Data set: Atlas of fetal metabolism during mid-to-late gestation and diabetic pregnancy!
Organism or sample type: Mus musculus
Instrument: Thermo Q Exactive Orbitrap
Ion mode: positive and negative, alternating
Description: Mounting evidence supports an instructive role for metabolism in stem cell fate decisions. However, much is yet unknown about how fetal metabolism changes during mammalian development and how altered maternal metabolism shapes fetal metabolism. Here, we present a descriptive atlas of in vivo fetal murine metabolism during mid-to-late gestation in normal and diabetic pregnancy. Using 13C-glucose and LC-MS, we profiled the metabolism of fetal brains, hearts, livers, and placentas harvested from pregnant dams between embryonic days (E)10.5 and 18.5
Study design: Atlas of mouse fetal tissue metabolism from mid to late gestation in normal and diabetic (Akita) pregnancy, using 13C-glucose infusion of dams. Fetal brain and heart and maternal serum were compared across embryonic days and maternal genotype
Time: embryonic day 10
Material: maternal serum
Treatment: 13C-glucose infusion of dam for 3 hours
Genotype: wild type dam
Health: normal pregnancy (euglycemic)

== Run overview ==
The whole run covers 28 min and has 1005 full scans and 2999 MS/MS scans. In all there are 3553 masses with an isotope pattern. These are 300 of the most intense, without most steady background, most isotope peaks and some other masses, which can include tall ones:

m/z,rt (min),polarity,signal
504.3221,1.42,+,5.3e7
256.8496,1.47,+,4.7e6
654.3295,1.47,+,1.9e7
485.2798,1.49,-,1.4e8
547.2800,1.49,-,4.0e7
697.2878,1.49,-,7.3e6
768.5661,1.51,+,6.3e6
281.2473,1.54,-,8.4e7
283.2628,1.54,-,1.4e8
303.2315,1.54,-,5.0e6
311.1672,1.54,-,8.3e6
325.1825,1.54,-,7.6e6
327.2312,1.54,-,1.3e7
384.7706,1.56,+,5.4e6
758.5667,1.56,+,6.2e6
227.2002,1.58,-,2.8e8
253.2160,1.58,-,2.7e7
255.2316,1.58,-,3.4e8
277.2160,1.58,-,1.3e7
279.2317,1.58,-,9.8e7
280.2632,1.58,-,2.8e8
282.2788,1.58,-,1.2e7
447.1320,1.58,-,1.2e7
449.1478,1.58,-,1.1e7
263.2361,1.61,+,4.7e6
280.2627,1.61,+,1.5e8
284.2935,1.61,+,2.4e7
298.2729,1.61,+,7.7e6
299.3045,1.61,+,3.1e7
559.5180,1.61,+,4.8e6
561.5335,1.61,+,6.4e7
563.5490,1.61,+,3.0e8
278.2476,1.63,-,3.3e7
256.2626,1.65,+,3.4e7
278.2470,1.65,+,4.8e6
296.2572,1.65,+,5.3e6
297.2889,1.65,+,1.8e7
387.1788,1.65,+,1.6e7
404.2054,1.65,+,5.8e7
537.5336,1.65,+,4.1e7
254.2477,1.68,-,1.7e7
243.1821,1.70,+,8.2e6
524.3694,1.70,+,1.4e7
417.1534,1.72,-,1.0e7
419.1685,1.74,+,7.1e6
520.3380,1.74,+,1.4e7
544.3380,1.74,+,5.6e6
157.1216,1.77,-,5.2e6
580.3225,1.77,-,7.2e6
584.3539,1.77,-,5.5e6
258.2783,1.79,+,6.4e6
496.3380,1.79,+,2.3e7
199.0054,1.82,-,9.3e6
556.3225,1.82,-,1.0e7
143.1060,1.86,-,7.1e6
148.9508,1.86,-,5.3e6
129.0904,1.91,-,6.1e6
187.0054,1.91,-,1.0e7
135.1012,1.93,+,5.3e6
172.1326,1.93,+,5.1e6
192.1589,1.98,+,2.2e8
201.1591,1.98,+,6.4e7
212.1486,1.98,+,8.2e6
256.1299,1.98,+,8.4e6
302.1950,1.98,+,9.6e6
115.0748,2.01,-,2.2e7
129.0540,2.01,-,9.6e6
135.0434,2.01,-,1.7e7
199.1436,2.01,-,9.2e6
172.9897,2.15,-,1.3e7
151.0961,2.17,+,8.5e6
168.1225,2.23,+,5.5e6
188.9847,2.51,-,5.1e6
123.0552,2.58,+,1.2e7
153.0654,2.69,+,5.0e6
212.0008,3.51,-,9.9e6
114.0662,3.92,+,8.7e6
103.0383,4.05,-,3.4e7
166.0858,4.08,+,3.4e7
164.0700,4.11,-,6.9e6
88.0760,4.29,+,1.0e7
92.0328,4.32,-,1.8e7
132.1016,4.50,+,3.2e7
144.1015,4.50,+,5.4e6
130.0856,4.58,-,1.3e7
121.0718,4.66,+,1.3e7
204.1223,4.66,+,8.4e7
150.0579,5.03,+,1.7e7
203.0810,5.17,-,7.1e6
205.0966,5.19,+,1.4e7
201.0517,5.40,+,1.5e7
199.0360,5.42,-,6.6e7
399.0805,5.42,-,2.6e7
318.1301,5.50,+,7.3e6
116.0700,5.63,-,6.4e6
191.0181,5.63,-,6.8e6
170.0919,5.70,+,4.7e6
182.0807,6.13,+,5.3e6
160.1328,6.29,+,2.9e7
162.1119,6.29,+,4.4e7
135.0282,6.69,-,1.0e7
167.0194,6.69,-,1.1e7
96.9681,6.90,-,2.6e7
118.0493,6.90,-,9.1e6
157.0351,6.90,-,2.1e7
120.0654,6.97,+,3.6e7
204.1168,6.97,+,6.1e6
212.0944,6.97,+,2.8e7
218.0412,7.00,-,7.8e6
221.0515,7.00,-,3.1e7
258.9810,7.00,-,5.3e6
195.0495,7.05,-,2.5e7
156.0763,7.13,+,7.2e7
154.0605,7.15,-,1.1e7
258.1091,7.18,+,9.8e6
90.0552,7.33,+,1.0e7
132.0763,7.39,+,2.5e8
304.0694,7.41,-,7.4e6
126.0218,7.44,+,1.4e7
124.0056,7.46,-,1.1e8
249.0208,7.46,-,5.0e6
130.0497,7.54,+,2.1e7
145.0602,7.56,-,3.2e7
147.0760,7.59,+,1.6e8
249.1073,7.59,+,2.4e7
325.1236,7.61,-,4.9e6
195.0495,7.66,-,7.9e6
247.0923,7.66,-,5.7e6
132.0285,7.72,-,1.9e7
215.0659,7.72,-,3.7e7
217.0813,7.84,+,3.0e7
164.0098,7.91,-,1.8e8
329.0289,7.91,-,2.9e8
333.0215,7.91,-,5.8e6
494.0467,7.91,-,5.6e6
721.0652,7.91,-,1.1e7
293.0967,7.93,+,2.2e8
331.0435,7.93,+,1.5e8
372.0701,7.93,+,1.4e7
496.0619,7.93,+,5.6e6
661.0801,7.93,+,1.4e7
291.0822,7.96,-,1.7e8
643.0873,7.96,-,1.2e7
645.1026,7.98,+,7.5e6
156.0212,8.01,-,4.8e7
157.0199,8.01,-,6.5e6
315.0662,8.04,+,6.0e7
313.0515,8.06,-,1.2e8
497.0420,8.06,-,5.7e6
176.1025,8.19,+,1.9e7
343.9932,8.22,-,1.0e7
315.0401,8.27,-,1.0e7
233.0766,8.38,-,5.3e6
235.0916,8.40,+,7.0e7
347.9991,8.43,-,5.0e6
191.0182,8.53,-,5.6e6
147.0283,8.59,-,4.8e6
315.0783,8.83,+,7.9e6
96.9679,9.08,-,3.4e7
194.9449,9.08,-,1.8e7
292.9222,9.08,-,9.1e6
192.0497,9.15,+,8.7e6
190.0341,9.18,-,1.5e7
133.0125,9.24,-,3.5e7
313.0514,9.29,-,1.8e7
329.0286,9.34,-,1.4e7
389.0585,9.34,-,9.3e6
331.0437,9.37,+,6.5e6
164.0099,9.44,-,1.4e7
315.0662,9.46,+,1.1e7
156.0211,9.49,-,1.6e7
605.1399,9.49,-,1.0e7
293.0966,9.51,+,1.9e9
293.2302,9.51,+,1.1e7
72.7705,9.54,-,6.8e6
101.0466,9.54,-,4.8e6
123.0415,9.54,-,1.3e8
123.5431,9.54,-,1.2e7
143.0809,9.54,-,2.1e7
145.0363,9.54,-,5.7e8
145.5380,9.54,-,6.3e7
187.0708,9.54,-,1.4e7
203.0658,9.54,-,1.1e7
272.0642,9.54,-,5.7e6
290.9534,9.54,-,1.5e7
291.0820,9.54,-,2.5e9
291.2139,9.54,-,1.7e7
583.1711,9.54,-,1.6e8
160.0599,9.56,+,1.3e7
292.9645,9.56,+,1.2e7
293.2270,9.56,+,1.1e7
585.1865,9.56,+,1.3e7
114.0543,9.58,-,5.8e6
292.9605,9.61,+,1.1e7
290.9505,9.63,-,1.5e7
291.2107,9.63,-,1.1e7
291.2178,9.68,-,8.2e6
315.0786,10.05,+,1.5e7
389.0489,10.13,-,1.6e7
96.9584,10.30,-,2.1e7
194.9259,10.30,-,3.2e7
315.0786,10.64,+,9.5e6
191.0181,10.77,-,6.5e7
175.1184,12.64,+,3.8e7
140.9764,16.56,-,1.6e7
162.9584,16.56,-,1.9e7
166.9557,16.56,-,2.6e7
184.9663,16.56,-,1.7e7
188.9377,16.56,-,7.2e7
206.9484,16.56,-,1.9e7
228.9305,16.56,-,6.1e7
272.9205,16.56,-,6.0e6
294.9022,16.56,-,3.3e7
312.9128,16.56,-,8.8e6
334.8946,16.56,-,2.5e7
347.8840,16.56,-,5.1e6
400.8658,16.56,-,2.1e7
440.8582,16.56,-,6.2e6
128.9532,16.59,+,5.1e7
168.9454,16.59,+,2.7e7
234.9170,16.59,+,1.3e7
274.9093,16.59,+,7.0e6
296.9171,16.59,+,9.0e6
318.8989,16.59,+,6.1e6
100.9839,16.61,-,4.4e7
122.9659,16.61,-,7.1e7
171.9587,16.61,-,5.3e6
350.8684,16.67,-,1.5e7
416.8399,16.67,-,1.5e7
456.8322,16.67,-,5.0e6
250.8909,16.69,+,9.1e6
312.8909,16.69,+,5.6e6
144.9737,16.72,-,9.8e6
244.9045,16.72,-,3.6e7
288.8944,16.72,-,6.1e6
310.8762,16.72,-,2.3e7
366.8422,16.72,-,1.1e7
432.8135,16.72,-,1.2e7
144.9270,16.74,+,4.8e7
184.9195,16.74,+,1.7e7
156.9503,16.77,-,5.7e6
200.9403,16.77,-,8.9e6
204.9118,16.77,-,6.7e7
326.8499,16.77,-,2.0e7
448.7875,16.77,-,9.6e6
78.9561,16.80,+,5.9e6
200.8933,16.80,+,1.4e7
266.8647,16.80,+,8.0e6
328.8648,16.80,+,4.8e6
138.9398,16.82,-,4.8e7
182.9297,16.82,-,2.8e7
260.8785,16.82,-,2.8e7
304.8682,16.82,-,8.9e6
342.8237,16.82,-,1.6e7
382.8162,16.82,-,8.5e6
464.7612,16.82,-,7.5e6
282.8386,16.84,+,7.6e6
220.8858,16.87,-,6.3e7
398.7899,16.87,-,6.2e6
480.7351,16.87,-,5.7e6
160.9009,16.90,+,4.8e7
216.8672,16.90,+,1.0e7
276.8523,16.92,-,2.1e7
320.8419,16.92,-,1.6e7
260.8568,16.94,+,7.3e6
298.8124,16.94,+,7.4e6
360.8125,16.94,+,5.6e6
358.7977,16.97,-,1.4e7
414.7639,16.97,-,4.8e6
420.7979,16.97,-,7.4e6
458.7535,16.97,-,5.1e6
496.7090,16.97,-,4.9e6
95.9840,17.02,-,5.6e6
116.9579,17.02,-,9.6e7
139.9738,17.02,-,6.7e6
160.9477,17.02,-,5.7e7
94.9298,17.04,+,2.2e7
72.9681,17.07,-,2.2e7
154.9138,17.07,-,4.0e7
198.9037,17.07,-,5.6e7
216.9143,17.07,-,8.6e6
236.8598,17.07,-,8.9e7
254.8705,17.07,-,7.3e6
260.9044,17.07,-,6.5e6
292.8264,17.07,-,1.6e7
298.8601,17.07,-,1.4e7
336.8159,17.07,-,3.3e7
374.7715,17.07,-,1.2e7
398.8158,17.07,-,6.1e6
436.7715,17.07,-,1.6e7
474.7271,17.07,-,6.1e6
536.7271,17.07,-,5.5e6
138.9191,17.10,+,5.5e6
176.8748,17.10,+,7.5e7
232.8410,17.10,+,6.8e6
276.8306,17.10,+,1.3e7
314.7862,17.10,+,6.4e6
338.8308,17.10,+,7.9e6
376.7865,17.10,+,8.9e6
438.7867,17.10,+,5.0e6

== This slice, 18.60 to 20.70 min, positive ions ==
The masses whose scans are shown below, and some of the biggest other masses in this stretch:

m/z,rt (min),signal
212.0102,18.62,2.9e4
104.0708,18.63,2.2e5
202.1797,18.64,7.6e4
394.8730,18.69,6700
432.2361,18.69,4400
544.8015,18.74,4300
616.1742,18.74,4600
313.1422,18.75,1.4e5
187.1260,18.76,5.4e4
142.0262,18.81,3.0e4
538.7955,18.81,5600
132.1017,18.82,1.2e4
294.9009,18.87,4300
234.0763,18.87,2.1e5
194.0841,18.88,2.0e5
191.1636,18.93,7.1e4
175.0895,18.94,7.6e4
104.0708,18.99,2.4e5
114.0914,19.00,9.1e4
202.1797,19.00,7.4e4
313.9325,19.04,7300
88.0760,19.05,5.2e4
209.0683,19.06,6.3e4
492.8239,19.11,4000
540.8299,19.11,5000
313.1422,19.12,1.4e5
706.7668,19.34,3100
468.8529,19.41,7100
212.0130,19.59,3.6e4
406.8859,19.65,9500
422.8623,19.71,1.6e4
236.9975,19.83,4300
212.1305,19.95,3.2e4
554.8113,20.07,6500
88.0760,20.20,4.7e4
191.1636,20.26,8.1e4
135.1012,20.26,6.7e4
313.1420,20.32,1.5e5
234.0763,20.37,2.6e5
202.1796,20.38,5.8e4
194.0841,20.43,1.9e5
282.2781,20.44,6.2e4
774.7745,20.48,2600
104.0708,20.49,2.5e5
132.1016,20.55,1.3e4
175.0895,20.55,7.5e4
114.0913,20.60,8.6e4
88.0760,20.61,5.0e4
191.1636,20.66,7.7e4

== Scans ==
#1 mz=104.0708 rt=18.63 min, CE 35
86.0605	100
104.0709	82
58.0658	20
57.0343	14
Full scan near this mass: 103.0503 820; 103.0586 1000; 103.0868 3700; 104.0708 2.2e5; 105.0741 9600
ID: [M+H]+ of C4H9NO2; best candidate, uncertain: 3-aminoisobutanoic acid, CC(CN)C(=O)O. (p = 0.62).
Candidates for C4H9NO2 [M+H]+, with the chance of each: 0.62 3-aminoisobutanoic acid, CC(CN)C(=O)O | 0.38 none of these
Annotated peaks: 57.0343: C3H5O+ loss of CH5NO | 58.0658: C3H8N+ loss of CH2O2 | 86.0605: C4H8NO+ loss of H2O | 104.0709: precursor

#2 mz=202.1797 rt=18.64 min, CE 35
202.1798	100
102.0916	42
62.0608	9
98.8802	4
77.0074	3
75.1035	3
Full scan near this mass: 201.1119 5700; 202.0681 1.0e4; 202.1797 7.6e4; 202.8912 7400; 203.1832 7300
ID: [M+H]+ of C11H23NO2, probably 4-Hydroxy-1-(2-hydroxyethyl)-2,2,6,6-tetramethylpiperidine, CC1(C)CC(O)CC(C)(C)N1CCO. (p = 0.77).
Candidates for C11H23NO2 [M+H]+, with the chance of each: 0.77 4-Hydroxy-1-(2-hydroxyethyl)-2,2,6,6-tetramethylpiperidine, CC1(C)CC(O)CC(C)(C)N1CCO | 0.23 none of these
Annotated peaks: 62.0608: C2H8NO+ | 102.0916: C5H12NO+ | 202.1798: precursor

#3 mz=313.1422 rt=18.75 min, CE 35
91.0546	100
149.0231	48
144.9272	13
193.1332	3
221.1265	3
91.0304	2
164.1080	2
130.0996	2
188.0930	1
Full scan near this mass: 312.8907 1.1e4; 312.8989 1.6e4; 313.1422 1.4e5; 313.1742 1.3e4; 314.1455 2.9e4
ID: Likely Benzyl butyl phthalate, CCCCOC(=O)c1ccccc1C(=O)OCc1ccccc1 or a close isomer (C19H20O4, [M+H]+). (p = 0.85). Likely class: Benzene and substituted derivatives.
Annotated peaks: 91.0546: C7H7+ | 149.0231: C8H5O3+

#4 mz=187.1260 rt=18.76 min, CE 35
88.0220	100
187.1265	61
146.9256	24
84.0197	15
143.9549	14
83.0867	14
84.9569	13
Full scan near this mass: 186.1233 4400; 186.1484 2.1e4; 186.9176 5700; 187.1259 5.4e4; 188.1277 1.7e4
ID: Fragments with one fitting formula: 83.0867 C6H11+.

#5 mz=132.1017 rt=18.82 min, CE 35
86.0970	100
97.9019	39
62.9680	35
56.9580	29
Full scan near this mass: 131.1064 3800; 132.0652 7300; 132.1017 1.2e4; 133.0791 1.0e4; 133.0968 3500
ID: Ion C6H14NO2+, likely [M+H]+ of C6H13NO2; structure open. Some main peaks are unassigned, so the spectrum may be mixed.

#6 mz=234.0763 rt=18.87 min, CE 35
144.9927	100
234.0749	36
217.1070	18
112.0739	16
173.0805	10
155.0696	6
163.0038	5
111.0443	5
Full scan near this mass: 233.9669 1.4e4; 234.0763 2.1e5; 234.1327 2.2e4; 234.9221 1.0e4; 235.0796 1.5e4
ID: [M+Na]+ of C7H17NO4S; best candidate, uncertain: C[N+](C)(CCO)CCCS(=O)(=O)[O-]. (p = 0.59).
Candidates for C7H17NO4S [M+Na]+, with the chance of each: 0.59 C[N+](C)(CCO)CCCS(=O)(=O)[O-] | 0.41 none of these
Annotated peaks: 111.0443: C6H7O2+ | 112.0739: C4H11NNaO+ | 144.9927: C3H6NaO3S+ loss of C4H11NO | 163.0038: C3H8NaO4S+ loss of C4H9N | 234.0749: precursor

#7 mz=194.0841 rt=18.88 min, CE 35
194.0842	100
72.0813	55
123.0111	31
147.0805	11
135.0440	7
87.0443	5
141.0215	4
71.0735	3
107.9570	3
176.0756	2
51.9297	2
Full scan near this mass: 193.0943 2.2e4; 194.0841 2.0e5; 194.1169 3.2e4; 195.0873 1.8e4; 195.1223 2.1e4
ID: Best ion formula, uncertain: C7H16NO3S+. (p = 0.77).
Annotated peaks: 72.0813: C4H10N+ | 87.0443: C4H7O2+ | 123.0111: C3H7O3S+ loss of C4H9N | 194.0842: precursor

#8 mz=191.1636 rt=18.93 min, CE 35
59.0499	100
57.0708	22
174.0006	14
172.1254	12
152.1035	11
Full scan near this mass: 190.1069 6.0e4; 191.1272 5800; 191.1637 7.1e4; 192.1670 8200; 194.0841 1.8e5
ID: Ion C10H23O3+, likely [M+H]+ of C10H22O3; structure open. (p = 0.81).
Candidates for C10H22O3 [M+H]+, with the chance of each: 0.11 3-(3-butoxypropoxy)propan-1-ol, CCCCOCCCOCCCO (in silico) | 0.03 3-[3-(2-methylpropoxy)propoxy]propan-1-ol, CC(C)COCCCOCCCO | 0.86 none of these
Annotated peaks: 57.0708: C4H9+ | 59.0499: C3H7O+

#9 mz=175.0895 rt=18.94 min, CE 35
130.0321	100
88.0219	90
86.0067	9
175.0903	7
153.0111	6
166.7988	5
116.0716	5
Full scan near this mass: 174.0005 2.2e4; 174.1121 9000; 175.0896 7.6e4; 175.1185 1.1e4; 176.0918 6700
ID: [M+H]+ of C7H14N2OS; best candidate, uncertain: N,N-dimethylmorpholine-4-carbothioamide, CN(C)C(=S)N1CCOCC1. (p = 0.59).
Candidates for C7H14N2OS [M+H]+, with the chance of each: 0.59 N,N-dimethylmorpholine-4-carbothioamide, CN(C)C(=S)N1CCOCC1 | 0.41 none of these
Annotated peaks: 86.0067: C3H4NS+ loss of C4H11NO | 88.0219: C3H6NS+ loss of C4H9NO | 130.0321: C5H8NOS+ loss of C2H7N | 175.0903: precursor

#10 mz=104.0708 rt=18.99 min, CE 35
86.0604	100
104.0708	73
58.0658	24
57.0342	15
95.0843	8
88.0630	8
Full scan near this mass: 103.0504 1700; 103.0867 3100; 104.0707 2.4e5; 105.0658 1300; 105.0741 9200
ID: [M+H]+ of C4H9NO2; best candidate, uncertain: 3-aminoisobutanoic acid, CC(CN)C(=O)O. (p = 0.62).
Candidates for C4H9NO2 [M+H]+, with the chance of each: 0.62 3-aminoisobutanoic acid, CC(CN)C(=O)O | 0.38 none of these
Annotated peaks: 57.0342: C3H5O+ loss of CH5NO | 58.0658: C3H8N+ loss of CH2O2 | 86.0604: C4H8NO+ loss of H2O | 104.0708: precursor

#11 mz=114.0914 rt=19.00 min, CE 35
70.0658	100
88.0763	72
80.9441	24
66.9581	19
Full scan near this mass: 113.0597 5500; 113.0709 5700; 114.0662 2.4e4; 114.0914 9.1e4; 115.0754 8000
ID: Ion C6H12NO+, likely [M+H]+ of C6H11NO; structure open. (p = 0.76).
Candidates for C6H11NO [M+H]+, with the chance of each: 0.26 2,4,5-trimethyl-2,5-dihydro-1,3-oxazole, CC1=NC(C)OC1C | 0.74 none of these
Annotated peaks: 70.0658: C4H8N+ loss of C2H4O | 88.0763: C4H10NO+ loss of C2H2

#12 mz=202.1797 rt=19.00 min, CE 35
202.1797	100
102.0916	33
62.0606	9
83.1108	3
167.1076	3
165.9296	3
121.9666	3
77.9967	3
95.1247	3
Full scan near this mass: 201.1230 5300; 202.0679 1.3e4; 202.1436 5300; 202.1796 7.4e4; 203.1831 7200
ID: [M+H]+ of C11H23NO2, probably 4-Hydroxy-1-(2-hydroxyethyl)-2,2,6,6-tetramethylpiperidine, CC1(C)CC(O)CC(C)(C)N1CCO. (p = 0.75).
Candidates for C11H23NO2 [M+H]+, with the chance of each: 0.75 4-Hydroxy-1-(2-hydroxyethyl)-2,2,6,6-tetramethylpiperidine, CC1(C)CC(O)CC(C)(C)N1CCO | 0.25 none of these
Annotated peaks: 62.0606: C2H8NO+ | 102.0916: C5H12NO+ | 202.1797: precursor

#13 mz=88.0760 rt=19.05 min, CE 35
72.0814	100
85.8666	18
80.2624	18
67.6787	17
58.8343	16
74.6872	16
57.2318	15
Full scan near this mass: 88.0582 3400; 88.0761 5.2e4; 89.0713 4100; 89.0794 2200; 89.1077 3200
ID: Ion formula C4H10NO+; adduct and structure open. A better scan would help confirm this. Some main peaks are unassigned, so the spectrum may be mixed.

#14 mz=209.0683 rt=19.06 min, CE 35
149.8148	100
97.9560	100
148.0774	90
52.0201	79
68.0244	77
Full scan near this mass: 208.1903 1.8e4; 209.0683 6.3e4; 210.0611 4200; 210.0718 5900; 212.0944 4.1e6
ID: Best ion formula, uncertain: C8H14KN2O2+. Another ion of the same compound would help confirm this. Some main peaks are unassigned, so the spectrum may be mixed.

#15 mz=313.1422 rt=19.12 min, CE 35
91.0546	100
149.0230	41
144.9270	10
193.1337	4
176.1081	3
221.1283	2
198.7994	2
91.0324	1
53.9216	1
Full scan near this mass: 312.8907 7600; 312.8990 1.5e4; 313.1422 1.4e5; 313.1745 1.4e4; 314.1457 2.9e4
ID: Likely Benzyl butyl phthalate, CCCCOC(=O)c1ccccc1C(=O)OCc1ccccc1 or a close isomer (C19H20O4, [M+H]+). (p = 0.86).
Annotated peaks: 91.0546: C7H7+ | 149.0230: C8H5O3+

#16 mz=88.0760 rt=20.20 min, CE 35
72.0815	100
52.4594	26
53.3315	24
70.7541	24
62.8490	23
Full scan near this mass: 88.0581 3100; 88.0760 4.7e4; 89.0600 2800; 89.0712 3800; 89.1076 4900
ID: Ion formula C4H10NO+; adduct and structure open. A better scan would help confirm this.

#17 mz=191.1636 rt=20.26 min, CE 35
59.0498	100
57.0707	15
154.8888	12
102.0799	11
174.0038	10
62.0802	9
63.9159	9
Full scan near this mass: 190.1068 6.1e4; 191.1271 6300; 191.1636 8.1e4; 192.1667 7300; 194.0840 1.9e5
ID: Ion C10H23O3+, likely [M+H]+ of C10H22O3; structure open. (p = 0.92). Likely class: Organooxygen compounds. A better scan would help confirm this.
Annotated peaks: 57.0707: C4H9+ | 59.0498: C3H7O+

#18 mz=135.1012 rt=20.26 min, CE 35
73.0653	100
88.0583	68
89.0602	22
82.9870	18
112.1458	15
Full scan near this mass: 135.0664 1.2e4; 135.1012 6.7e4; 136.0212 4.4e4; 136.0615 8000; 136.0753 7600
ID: Ion C6H15O3+, likely [M+H]+ of C6H14O3; structure open.

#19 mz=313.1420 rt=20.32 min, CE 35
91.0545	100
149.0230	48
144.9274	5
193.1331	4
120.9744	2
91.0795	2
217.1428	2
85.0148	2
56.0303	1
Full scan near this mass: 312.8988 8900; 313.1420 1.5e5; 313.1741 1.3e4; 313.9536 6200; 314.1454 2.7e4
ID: Likely Benzyl butyl phthalate, CCCCOC(=O)c1ccccc1C(=O)OCc1ccccc1 or a close isomer (C19H20O4, [M+H]+). (p = 0.86).
Annotated peaks: 91.0545: C7H7+ | 149.0230: C8H5O3+

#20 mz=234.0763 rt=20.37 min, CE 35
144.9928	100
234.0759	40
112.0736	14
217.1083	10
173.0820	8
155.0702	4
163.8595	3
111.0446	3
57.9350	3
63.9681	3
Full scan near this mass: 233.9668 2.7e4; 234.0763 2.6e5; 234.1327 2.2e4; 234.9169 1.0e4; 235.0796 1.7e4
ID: [M+Na]+ of C7H17NO4S; best candidate, uncertain: C[N+](C)(CCO)CCCS(=O)(=O)[O-]. (p = 0.59).
Candidates for C7H17NO4S [M+Na]+, with the chance of each: 0.59 C[N+](C)(CCO)CCCS(=O)(=O)[O-] | 0.41 none of these
Annotated peaks: 112.0736: C4H11NNaO+ | 144.9928: C3H6NaO3S+ loss of C4H11NO | 234.0759: precursor

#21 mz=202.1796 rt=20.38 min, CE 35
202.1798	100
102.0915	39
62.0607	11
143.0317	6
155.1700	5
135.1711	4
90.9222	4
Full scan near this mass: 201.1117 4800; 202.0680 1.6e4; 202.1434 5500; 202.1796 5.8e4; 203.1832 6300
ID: [M+H]+ of C11H23NO2, probably 4-Hydroxy-1-(2-hydroxyethyl)-2,2,6,6-tetramethylpiperidine, CC1(C)CC(O)CC(C)(C)N1CCO. (p = 0.75).
Candidates for C11H23NO2 [M+H]+, with the chance of each: 0.75 4-Hydroxy-1-(2-hydroxyethyl)-2,2,6,6-tetramethylpiperidine, CC1(C)CC(O)CC(C)(C)N1CCO | 0.25 none of these
Annotated peaks: 62.0607: C2H8NO+ | 102.0915: C5H12NO+ | 202.1798: precursor

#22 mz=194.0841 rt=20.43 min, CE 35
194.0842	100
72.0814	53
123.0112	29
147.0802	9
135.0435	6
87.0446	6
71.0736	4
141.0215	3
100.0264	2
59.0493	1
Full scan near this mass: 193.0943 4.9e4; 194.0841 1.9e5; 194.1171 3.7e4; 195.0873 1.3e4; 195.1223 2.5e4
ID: Best ion formula, uncertain: C7H16NO3S+. (p = 0.77).
Annotated peaks: 72.0814: C4H10N+ | 87.0446: C4H7O2+ | 123.0112: C3H7O3S+ loss of C4H9N | 194.0842: precursor

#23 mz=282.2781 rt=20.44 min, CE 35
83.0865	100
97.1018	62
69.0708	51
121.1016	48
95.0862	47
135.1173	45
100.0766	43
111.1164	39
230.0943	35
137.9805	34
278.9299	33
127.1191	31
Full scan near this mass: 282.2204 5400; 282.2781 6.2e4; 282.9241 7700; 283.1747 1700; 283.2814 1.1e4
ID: Ion C18H36NO+, likely [M+H]+ of C18H35NO; structure open. (p = 0.71).
Annotated peaks: 69.0708: C5H9+ | 83.0865: C6H11+ | 95.0862: C7H11+ | 97.1018: C7H13+ | 100.0766: C5H10NO+ | 111.1164: C8H15+ | 121.1016: C9H13+ | 135.1173: C10H15+

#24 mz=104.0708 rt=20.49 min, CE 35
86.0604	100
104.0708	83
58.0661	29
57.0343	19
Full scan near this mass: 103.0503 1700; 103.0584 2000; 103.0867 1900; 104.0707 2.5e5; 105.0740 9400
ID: [M+H]+ of C4H9NO2; best candidate, uncertain: 3-aminoisobutanoic acid, CC(CN)C(=O)O. (p = 0.62).
Candidates for C4H9NO2 [M+H]+, with the chance of each: 0.62 3-aminoisobutanoic acid, CC(CN)C(=O)O | 0.38 none of these
Annotated peaks: 57.0343: C3H5O+ loss of CH5NO | 58.0661: C3H8N+ loss of CH2O2 | 86.0604: C4H8NO+ loss of H2O | 104.0708: precursor

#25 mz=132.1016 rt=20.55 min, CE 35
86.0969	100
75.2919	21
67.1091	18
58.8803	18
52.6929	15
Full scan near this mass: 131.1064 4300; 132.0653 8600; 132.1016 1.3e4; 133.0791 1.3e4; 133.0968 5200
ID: Ion C6H14NO2+, likely [M+H]+ of C6H13NO2; structure open. A better scan would help confirm this. (p = 0.72).
Candidates for C6H13NO2 [M+H]+, with the chance of each: 0.25 Isoleucine, CCC(C)C(N)C(=O)O | 0.06 Leucine, CC(C)CC(N)C(=O)O | 0.03 Norleucine, CCCCC(N)C(=O)O | 0.66 none of these
Annotated peaks: 86.0969: C5H12N+ loss of CH2O2

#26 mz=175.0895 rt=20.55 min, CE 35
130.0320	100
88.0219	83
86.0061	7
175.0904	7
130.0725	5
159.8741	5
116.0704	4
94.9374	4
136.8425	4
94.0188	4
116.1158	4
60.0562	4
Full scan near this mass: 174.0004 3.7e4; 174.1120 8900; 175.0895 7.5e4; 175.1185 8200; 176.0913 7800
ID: [M+H]+ of C7H14N2OS; best candidate, uncertain: N,N-dimethylmorpholine-4-carbothioamide, CN(C)C(=S)N1CCOCC1. (p = 0.58).
Candidates for C7H14N2OS [M+H]+, with the chance of each: 0.58 N,N-dimethylmorpholine-4-carbothioamide, CN(C)C(=S)N1CCOCC1 | 0.42 none of these
Annotated peaks: 86.0061: C3H4NS+ loss of C4H11NO | 88.0219: C3H6NS+ loss of C4H9NO | 130.0320: C5H8NOS+ loss of C2H7N | 175.0904: precursor

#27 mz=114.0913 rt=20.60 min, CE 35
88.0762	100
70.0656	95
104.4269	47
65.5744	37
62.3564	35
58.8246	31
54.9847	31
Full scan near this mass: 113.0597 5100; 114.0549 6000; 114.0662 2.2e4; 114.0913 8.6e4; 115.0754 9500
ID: Best ion formula, uncertain: C6H12NO+. (p = 0.68).
Annotated peaks: 70.0656: C4H8N+ loss of C2H4O | 88.0762: C4H10NO+ loss of C2H2

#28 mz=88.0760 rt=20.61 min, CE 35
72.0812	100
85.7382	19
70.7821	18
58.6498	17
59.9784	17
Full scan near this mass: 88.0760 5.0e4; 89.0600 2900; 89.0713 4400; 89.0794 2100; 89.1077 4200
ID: Ion formula C4H10NO+; adduct and structure open. A better scan would help confirm this.

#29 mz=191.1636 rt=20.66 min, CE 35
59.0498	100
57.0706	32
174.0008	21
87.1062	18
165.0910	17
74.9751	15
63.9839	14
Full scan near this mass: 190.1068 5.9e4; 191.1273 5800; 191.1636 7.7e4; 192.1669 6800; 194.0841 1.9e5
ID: Ion C10H23O3+, likely [M+H]+ of C10H22O3; structure open. (p = 0.92). Likely class: Organooxygen compounds. A better scan would help confirm this.
Annotated peaks: 57.0706: C4H9+ | 59.0498: C3H7O+

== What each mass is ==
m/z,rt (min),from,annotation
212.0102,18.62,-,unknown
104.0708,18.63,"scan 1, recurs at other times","tentatively 3-aminoisobutanoic acid, C4H9NO2 [M+H]+ (perhaps background, or a peak's tail)"
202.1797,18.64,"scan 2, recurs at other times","likely 4-Hydroxy-1-(2-hydroxyethyl)-2,2,6,6-tetramethylpiperidine, C11H23NO2 [M+H]+, usually a lab contaminant (perhaps background, or a peak's tail)"
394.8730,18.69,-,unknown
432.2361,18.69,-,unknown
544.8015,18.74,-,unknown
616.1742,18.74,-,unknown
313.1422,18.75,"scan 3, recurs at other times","likely Benzyl butyl phthalate or an isomer, C19H20O4 [M+H]+, usually a lab contaminant (perhaps background, or a peak's tail)"
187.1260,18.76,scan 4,unknown
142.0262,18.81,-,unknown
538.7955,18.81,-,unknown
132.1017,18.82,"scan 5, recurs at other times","probably C6H13NO2 [M+H]+ (the spectrum may be mixed) (perhaps background, or a peak's tail)"
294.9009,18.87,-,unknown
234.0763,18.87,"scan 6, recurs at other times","tentatively C[N+](C)(CCO)CCCS(=O)(=O)[O-], C7H17NO4S [M+Na]+, usually a lab contaminant (perhaps background, or a peak's tail)"
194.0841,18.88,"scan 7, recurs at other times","tentatively C7H16NO3S+ (perhaps background, or a peak's tail)"
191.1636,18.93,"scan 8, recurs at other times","probably C10H22O3 [M+H]+ (perhaps background, or a peak's tail)"
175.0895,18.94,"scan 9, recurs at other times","tentatively N,N-dimethylmorpholine-4-carbothioamide, C7H14N2OS [M+H]+ (perhaps background, or a peak's tail)"
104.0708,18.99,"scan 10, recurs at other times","tentatively 3-aminoisobutanoic acid, C4H9NO2 [M+H]+ (perhaps background, or a peak's tail)"
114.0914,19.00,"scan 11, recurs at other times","probably C6H11NO [M+H]+ (perhaps background, or a peak's tail)"
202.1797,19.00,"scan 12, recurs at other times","likely 4-Hydroxy-1-(2-hydroxyethyl)-2,2,6,6-tetramethylpiperidine, C11H23NO2 [M+H]+, usually a lab contaminant (perhaps background, or a peak's tail)"
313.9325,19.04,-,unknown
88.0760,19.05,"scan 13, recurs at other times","probably C4H10NO+ (the spectrum may be mixed) (perhaps background, or a peak's tail)"
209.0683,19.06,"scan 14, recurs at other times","tentatively C8H14KN2O2+ (the spectrum may be mixed) (perhaps background, or a peak's tail)"
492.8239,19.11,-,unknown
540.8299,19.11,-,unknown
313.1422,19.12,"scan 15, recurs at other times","likely Benzyl butyl phthalate or an isomer, C19H20O4 [M+H]+, usually a lab contaminant (perhaps background, or a peak's tail)"
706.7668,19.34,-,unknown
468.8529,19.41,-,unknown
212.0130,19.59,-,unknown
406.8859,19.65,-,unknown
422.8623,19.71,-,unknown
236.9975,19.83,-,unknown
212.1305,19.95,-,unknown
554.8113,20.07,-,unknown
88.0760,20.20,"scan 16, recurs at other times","probably C4H10NO+ (perhaps background, or a peak's tail)"
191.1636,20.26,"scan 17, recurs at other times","probably C10H22O3 [M+H]+ (perhaps background, or a peak's tail)"
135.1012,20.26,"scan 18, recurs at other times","probably C6H14O3 [M+H]+ (perhaps background, or a peak's tail)"
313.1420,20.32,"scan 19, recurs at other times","likely Benzyl butyl phthalate or an isomer, C19H20O4 [M+H]+, usually a lab contaminant (perhaps background, or a peak's tail)"
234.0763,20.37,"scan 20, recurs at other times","tentatively C[N+](C)(CCO)CCCS(=O)(=O)[O-], C7H17NO4S [M+Na]+, usually a lab contaminant (perhaps background, or a peak's tail)"
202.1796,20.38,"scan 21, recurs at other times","likely 4-Hydroxy-1-(2-hydroxyethyl)-2,2,6,6-tetramethylpiperidine, C11H23NO2 [M+H]+, usually a lab contaminant (perhaps background, or a peak's tail)"
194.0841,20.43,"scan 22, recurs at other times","tentatively C7H16NO3S+ (perhaps background, or a peak's tail)"
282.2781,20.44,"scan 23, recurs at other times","probably C18H35NO [M+H]+ (perhaps background, or a peak's tail)"
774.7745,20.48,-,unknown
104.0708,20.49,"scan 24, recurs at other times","tentatively 3-aminoisobutanoic acid, C4H9NO2 [M+H]+ (perhaps background, or a peak's tail)"
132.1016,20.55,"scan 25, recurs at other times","probably C6H13NO2 [M+H]+ (perhaps background, or a peak's tail)"
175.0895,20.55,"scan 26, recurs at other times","tentatively N,N-dimethylmorpholine-4-carbothioamide, C7H14N2OS [M+H]+ (perhaps background, or a peak's tail)"
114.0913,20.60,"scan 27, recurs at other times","tentatively C6H12NO+ (perhaps background, or a peak's tail)"
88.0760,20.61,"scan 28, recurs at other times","probably C4H10NO+ (perhaps background, or a peak's tail)"
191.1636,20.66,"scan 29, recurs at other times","probably C10H22O3 [M+H]+ (perhaps background, or a peak's tail)"